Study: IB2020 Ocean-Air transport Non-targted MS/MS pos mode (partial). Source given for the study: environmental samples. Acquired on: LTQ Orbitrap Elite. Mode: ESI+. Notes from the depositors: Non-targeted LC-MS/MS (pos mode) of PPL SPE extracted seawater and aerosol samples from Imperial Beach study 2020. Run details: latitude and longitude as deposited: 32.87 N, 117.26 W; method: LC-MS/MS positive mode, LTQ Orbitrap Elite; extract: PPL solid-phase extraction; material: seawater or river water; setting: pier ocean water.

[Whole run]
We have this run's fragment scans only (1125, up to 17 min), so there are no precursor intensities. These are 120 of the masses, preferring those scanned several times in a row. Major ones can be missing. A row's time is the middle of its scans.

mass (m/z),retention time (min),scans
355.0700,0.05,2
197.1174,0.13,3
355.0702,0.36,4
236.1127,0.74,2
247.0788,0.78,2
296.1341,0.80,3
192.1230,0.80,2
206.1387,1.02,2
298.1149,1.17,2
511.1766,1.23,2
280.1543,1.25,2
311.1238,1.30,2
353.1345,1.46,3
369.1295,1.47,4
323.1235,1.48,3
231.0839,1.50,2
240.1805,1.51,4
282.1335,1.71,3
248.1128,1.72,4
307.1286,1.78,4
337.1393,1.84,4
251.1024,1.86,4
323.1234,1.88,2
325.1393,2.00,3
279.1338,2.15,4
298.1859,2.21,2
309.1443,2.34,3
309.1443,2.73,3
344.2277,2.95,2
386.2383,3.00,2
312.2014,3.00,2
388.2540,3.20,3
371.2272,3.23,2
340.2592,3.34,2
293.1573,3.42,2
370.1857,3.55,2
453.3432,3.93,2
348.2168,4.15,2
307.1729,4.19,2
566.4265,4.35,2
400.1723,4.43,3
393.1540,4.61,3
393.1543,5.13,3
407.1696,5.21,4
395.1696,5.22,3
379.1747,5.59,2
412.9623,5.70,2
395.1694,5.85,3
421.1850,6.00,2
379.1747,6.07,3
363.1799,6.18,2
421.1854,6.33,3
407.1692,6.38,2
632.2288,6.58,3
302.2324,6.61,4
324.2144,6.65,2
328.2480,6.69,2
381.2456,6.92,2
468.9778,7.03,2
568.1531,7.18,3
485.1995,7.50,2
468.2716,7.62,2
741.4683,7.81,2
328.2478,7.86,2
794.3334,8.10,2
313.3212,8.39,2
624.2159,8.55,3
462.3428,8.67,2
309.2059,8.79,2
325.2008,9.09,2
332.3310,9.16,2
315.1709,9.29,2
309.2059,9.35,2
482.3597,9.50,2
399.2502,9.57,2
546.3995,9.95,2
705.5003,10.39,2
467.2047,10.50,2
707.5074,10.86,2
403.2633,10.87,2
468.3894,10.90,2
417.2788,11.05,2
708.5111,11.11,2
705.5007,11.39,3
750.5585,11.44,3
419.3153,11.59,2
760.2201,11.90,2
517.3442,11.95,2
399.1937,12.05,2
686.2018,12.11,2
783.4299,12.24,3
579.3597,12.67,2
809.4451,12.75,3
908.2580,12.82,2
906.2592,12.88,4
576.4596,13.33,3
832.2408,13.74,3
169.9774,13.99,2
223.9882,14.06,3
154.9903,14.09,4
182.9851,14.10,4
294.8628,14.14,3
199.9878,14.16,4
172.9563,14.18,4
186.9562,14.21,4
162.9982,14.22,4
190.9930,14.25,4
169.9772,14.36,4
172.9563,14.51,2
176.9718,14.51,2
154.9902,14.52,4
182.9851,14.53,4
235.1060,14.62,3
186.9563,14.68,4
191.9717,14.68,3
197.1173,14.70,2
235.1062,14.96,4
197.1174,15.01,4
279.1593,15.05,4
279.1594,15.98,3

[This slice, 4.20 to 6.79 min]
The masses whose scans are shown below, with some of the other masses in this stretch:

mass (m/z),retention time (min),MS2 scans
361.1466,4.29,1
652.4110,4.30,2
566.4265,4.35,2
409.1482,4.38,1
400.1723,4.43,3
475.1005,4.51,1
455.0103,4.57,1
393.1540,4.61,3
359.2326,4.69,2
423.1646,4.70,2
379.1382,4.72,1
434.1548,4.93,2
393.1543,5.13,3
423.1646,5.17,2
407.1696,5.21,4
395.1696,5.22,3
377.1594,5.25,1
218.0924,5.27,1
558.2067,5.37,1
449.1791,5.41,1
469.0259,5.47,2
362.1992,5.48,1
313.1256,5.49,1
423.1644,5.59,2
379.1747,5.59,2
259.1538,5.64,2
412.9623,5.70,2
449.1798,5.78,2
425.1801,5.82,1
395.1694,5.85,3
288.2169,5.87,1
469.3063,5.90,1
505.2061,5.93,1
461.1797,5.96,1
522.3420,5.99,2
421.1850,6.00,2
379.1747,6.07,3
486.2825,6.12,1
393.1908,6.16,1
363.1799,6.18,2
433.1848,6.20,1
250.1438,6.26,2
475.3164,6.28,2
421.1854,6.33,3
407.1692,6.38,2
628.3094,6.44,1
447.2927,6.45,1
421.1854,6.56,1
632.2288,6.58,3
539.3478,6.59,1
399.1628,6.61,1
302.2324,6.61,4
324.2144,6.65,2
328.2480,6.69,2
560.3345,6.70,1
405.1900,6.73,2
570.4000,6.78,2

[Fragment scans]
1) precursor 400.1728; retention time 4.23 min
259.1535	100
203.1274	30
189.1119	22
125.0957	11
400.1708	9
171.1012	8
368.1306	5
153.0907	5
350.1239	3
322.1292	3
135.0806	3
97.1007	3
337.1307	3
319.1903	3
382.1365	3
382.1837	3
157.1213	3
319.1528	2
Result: Ion formula probably C15H31NO9P+. Confidence 0.71. Likely class: Glycerophospholipids.
Peak formulas, by exact mass:
400.1708 C15H31NO9P+ precursor
259.1535 C13H23O5+
203.1274 C10H19O4+
189.1119 C9H17O4+
171.1012 C9H15O3+
153.0907 C9H13O2+
125.0957 C8H13O+

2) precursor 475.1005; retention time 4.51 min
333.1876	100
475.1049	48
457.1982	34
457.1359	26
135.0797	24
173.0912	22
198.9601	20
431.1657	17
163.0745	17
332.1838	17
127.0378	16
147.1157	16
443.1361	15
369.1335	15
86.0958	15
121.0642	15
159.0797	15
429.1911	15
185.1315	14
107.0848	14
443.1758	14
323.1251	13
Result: Fragments with one fitting formula: 173.0912 C7H13N2O3+, 135.0797 C9H11O+, 121.0642 C8H9O+, 107.0848 C8H11+, 86.0958 C5H12N+.

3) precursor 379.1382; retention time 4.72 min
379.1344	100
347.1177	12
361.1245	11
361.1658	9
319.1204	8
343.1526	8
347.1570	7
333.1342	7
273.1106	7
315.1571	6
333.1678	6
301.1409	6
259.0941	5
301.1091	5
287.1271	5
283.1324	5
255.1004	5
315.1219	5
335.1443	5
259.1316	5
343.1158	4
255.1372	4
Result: Mass differences fit 2 H2O to 343.1158, CH2O2 + H2O to 315.1219.

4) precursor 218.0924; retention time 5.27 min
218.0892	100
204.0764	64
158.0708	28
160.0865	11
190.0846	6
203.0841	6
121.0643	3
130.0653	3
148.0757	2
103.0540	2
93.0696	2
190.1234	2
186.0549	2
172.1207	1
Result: Mass differences fit C2H4O2 to 158.0708. Formula candidates: C11H12N3O2+ 0.92. If right, neutral C11H11N3O2, [M+H]+. Under C11H12N3O2+: fragment formulas: 204.0764 C10H10N3O2+, 160.0865 C9H10N3+, 158.0708 C9H8N3+, 121.0643 C8H9O+.

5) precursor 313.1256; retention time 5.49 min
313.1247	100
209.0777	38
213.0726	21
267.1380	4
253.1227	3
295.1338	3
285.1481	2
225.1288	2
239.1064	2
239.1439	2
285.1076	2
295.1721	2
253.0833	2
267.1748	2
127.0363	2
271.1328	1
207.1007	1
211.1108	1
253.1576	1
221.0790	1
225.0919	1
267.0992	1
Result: Ion formula probably C13H22NaO7+. Another ion of the same compound would help confirm this. Confidence 0.56.
Peak formulas, by exact mass:
313.1247 C13H22NaO7+ precursor
213.0726 C8H14NaO5+
209.0777 C9H14NaO4+
127.0363 C4H8NaO3+

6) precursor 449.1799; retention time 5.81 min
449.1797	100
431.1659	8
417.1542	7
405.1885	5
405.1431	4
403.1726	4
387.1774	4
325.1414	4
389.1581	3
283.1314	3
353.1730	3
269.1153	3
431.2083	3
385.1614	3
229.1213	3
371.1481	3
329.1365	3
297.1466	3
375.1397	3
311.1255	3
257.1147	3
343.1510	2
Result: Ion formula probably C23H29O9+. Confidence 0.81.
Peak formulas, by exact mass:
449.1797 C23H29O9+ precursor
405.1885 C22H29O7+
403.1726 C22H27O7+
389.1581 C21H25O7+
371.1481 C21H23O6+
353.1730 C22H25O4+
329.1365 C19H21O5+
325.1414 C20H21O4+
297.1466 C19H21O3+
283.1314 C18H19O3+
269.1153 C17H17O3+
229.1213 C15H17O2+

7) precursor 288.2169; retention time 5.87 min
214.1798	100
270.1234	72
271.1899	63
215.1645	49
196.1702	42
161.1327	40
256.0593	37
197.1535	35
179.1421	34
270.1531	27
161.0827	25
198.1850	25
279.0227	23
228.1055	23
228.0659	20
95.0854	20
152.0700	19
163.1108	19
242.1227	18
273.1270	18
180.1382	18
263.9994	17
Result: Ion formula C15H30NO4+; adduct and structure open. This scan alone may not settle the call.

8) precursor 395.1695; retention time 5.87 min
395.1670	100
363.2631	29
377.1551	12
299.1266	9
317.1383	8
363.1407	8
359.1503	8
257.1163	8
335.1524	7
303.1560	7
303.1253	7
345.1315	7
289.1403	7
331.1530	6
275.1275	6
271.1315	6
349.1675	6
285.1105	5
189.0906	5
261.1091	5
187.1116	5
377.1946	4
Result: C20H27O8+; most likely C20H26O8 as [M+H]+. No structure assigned. Confidence 0.94.
Peak formulas, by exact mass:
395.1670 C20H27O8+ precursor
345.1315 C19H21O6+
331.1530 C19H23O5+
299.1266 C18H19O4+
285.1105 C17H17O4+
275.1275 C16H19O4+
271.1315 C17H19O3+
257.1163 C16H17O3+
189.0906 C12H13O2+
187.1116 C13H15O+

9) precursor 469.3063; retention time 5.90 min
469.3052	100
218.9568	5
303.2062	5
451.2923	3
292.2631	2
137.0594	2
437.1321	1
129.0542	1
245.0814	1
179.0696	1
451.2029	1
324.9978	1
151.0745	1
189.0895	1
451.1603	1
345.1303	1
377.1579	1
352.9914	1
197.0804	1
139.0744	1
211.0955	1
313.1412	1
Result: Fragments with one fitting formula: 137.0594 C8H9O2+, 129.0542 C6H9O3+.

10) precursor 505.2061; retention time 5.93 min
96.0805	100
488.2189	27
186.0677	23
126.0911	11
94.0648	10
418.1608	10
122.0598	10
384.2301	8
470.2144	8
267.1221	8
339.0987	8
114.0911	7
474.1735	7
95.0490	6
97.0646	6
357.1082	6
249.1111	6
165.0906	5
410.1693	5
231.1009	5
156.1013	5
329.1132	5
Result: Fragments with one fitting formula: 165.0906 C10H13O2+, 126.0911 C7H12NO+, 122.0598 C7H8NO+, 114.0911 C6H12NO+, 97.0646 C6H9O+, 96.0805 C6H10N+, 95.0490 C6H7O+, 94.0648 C6H8N+.

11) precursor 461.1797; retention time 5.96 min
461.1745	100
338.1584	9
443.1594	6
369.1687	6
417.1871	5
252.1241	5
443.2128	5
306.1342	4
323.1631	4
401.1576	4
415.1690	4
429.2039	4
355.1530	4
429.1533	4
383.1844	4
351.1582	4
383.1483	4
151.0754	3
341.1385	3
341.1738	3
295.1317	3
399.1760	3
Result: Mass differences fit C2H4O2 to 401.1576.

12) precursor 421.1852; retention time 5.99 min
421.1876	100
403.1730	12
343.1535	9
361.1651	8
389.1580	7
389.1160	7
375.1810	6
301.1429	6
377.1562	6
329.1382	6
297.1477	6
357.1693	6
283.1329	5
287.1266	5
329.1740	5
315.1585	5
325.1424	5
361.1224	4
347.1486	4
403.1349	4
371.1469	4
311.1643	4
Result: Mass differences fit H2O to 403.1730, CH4O to 389.1580.

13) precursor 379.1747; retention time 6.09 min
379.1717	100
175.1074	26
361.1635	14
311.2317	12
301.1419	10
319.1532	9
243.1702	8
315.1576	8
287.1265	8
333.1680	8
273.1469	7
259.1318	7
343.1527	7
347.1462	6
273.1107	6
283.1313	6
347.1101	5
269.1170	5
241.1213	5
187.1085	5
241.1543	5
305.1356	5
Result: C20H27O7+; most likely C20H26O7 as [M+H]+. No structure assigned. Confidence 0.90.
Peak formulas, by exact mass:
379.1717 C20H27O7+ precursor
361.1635 C20H25O6+
343.1527 C20H23O5+
333.1680 C19H25O5+
319.1532 C18H23O5+
315.1576 C19H23O4+
301.1419 C18H21O4+
287.1265 C17H19O4+
283.1313 C18H19O3+
273.1469 C17H21O3+
273.1107 C16H17O4+
269.1170 C17H17O3+
259.1318 C16H19O3+
241.1213 C16H17O2+

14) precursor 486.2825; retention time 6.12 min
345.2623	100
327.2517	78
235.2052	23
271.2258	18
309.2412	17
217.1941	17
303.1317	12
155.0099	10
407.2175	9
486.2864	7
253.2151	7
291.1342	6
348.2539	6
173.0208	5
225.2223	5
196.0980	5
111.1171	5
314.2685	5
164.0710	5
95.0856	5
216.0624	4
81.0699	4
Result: Mass differences fit C2H8NO4P to 345.2623. Formula candidates: C21H45NO9P+ 0.59. If right, neutral C21H44NO9P, [M+H]+. Under C21H45NO9P+: fragment formulas: 407.2175 C19H36O7P+, 345.2623 C19H37O5+, 327.2517 C19H35O4+, 314.2685 C18H36NO3+, 309.2412 C19H33O3+, 271.2258 C16H31O3+, 253.2151 C16H29O2+, 235.2052 C16H27O+, 217.1941 C16H25+, 216.0624 C5H15NO6P+, 173.0208 C3H10O6P+, 155.0099 C3H8O5P+, 111.1171 C8H15+, 95.0856 C7H11+, 81.0699 C6H9+. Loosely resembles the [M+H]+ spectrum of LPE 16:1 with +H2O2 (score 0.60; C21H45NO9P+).

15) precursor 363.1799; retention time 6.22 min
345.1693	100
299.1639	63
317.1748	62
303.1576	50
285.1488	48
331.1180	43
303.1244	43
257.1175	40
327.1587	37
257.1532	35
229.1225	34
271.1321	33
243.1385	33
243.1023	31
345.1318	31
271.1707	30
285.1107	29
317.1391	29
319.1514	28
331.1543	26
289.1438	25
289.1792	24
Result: Mass differences fit H2O to 345.1693, 2 H2O to 327.1587, C2H4O2 to 303.1576, CH2O2 + H2O to 299.1639.

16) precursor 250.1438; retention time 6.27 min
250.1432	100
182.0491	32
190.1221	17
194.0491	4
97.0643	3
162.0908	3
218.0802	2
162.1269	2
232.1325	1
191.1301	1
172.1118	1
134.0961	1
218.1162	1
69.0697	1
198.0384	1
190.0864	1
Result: Ion formula C14H20NO3+; adduct and structure open.

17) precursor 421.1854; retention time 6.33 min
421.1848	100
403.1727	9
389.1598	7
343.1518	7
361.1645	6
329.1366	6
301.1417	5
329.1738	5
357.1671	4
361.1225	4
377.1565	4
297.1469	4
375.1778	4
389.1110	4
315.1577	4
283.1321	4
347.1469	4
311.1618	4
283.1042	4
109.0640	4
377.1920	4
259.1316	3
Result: C22H29O8+; most likely C22H28O8 as [M+H]+. No structure assigned. Confidence 0.72.
Peak formulas, by exact mass:
421.1848 C22H29O8+ precursor
403.1727 C22H27O7+
375.1778 C21H27O6+
347.1469 C19H23O6+
343.1518 C20H23O5+
329.1738 C20H25O4+
329.1366 C19H21O5+
315.1577 C19H23O4+
301.1417 C18H21O4+
297.1469 C19H21O3+
283.1321 C18H19O3+
259.1316 C16H19O3+
109.0640 C7H9O+

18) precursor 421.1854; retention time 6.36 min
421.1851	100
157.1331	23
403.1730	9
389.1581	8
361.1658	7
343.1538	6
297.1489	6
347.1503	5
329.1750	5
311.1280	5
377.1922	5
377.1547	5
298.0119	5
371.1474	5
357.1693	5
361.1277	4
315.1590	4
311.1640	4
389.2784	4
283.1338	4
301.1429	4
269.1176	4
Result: C22H29O8+; most likely C22H28O8 as [M+H]+. No structure assigned.

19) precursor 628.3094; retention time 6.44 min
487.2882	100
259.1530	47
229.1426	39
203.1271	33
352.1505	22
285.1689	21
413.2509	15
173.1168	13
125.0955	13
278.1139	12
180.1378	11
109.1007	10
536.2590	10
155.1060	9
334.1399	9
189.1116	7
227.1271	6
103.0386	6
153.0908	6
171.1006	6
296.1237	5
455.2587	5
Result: Mass differences fit C2H8NO4P to 487.2882. Fragments with one fitting formula: 173.1168 C9H17O3+, 171.1006 C9H15O3+, 155.1060 C9H15O2+, 153.0908 C9H13O2+, 125.0955 C8H13O+, 109.1007 C8H13+, 103.0386 C4H7O3+. Formula candidates: C27H51NO13P+ 0.32.

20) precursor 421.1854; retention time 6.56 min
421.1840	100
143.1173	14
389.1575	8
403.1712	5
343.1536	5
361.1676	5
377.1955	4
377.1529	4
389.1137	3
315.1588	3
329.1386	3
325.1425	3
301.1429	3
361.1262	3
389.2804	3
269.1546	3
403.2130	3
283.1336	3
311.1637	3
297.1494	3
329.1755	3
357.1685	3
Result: Ion formula C22H29O8+; adduct and structure open. This scan alone may not settle the call.

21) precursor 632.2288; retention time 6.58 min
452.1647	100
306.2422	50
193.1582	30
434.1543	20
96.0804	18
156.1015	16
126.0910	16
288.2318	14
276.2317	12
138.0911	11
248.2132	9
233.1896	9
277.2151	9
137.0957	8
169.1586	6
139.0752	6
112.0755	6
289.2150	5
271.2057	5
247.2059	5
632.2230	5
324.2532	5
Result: Mass differences fit C6H12O6 to 452.1647. Fragments with one fitting formula: 156.1015 C8H14NO2+, 139.0752 C8H11O2+, 138.0911 C8H12NO+, 137.0957 C9H13O+, 126.0910 C7H12NO+, 112.0755 C6H10NO+, 96.0804 C6H10N+.

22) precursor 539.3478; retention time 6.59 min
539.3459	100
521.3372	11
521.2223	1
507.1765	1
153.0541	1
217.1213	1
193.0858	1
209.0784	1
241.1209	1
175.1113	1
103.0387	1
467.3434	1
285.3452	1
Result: Fragments with one fitting formula: 153.0541 C8H9O3+, 103.0387 C4H7O3+.

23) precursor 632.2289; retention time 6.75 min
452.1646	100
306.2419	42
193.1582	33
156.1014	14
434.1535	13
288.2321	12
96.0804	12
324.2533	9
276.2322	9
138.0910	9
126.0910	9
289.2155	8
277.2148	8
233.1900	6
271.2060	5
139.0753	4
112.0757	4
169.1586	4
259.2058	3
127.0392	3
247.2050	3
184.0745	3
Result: Mass differences fit C6H12O6 to 452.1646. Fragments with one fitting formula: 156.1014 C8H14NO2+, 138.0910 C8H12NO+, 126.0910 C7H12NO+, 96.0804 C6H10N+.

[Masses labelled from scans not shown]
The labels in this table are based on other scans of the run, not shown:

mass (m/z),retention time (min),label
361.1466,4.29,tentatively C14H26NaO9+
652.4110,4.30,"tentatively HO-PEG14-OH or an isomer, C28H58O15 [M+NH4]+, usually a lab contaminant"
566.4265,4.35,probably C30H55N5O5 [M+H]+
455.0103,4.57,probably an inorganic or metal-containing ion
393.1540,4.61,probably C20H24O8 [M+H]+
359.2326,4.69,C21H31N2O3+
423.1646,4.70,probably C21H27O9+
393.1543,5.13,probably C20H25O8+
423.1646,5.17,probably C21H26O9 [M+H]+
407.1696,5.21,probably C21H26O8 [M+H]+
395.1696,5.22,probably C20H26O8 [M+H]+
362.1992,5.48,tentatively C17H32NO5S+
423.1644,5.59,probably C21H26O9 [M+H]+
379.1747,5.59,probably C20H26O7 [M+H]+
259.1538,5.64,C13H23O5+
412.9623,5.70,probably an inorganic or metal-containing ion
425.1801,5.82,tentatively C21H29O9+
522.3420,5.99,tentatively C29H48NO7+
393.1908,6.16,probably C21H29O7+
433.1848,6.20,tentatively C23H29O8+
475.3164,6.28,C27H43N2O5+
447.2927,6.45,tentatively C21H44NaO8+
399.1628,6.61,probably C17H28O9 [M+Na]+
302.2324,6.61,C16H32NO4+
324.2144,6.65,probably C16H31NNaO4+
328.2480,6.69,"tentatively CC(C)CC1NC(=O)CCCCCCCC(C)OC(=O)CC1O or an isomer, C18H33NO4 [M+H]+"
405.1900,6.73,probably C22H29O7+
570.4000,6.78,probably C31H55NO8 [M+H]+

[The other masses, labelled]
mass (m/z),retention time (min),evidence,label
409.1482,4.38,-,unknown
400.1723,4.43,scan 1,tentatively C15H31NO9P+
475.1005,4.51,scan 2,unknown
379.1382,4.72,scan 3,unknown
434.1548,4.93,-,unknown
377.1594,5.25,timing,probably [M+H-H2O]+ of the molecule that gives 395.1696 (C20H26O8)
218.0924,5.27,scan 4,unknown
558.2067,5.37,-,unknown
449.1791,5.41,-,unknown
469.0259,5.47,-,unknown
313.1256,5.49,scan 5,tentatively C13H22NaO7+
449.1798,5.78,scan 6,tentatively C23H29O9+
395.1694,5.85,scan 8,probably C20H26O8 [M+H]+
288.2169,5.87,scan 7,probably C15H30NO4+
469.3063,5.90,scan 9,unknown
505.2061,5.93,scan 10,unknown
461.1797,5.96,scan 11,unknown
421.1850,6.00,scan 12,unknown
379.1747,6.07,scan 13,probably C20H26O7 [M+H]+
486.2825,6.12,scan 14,unknown
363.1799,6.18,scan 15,unknown
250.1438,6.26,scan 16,probably C14H20NO3+
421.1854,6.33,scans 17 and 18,probably C22H28O8 [M+H]+
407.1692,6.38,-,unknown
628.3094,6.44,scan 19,unknown
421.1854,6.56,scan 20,probably C22H29O8+
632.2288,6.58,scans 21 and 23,unknown
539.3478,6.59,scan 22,unknown
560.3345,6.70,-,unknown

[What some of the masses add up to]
- At 5.22 min, 2 masses probably come from one molecule, C20H26O8: 395.1696 [M+H]+ and 377.1594 [M+H-H2O]+.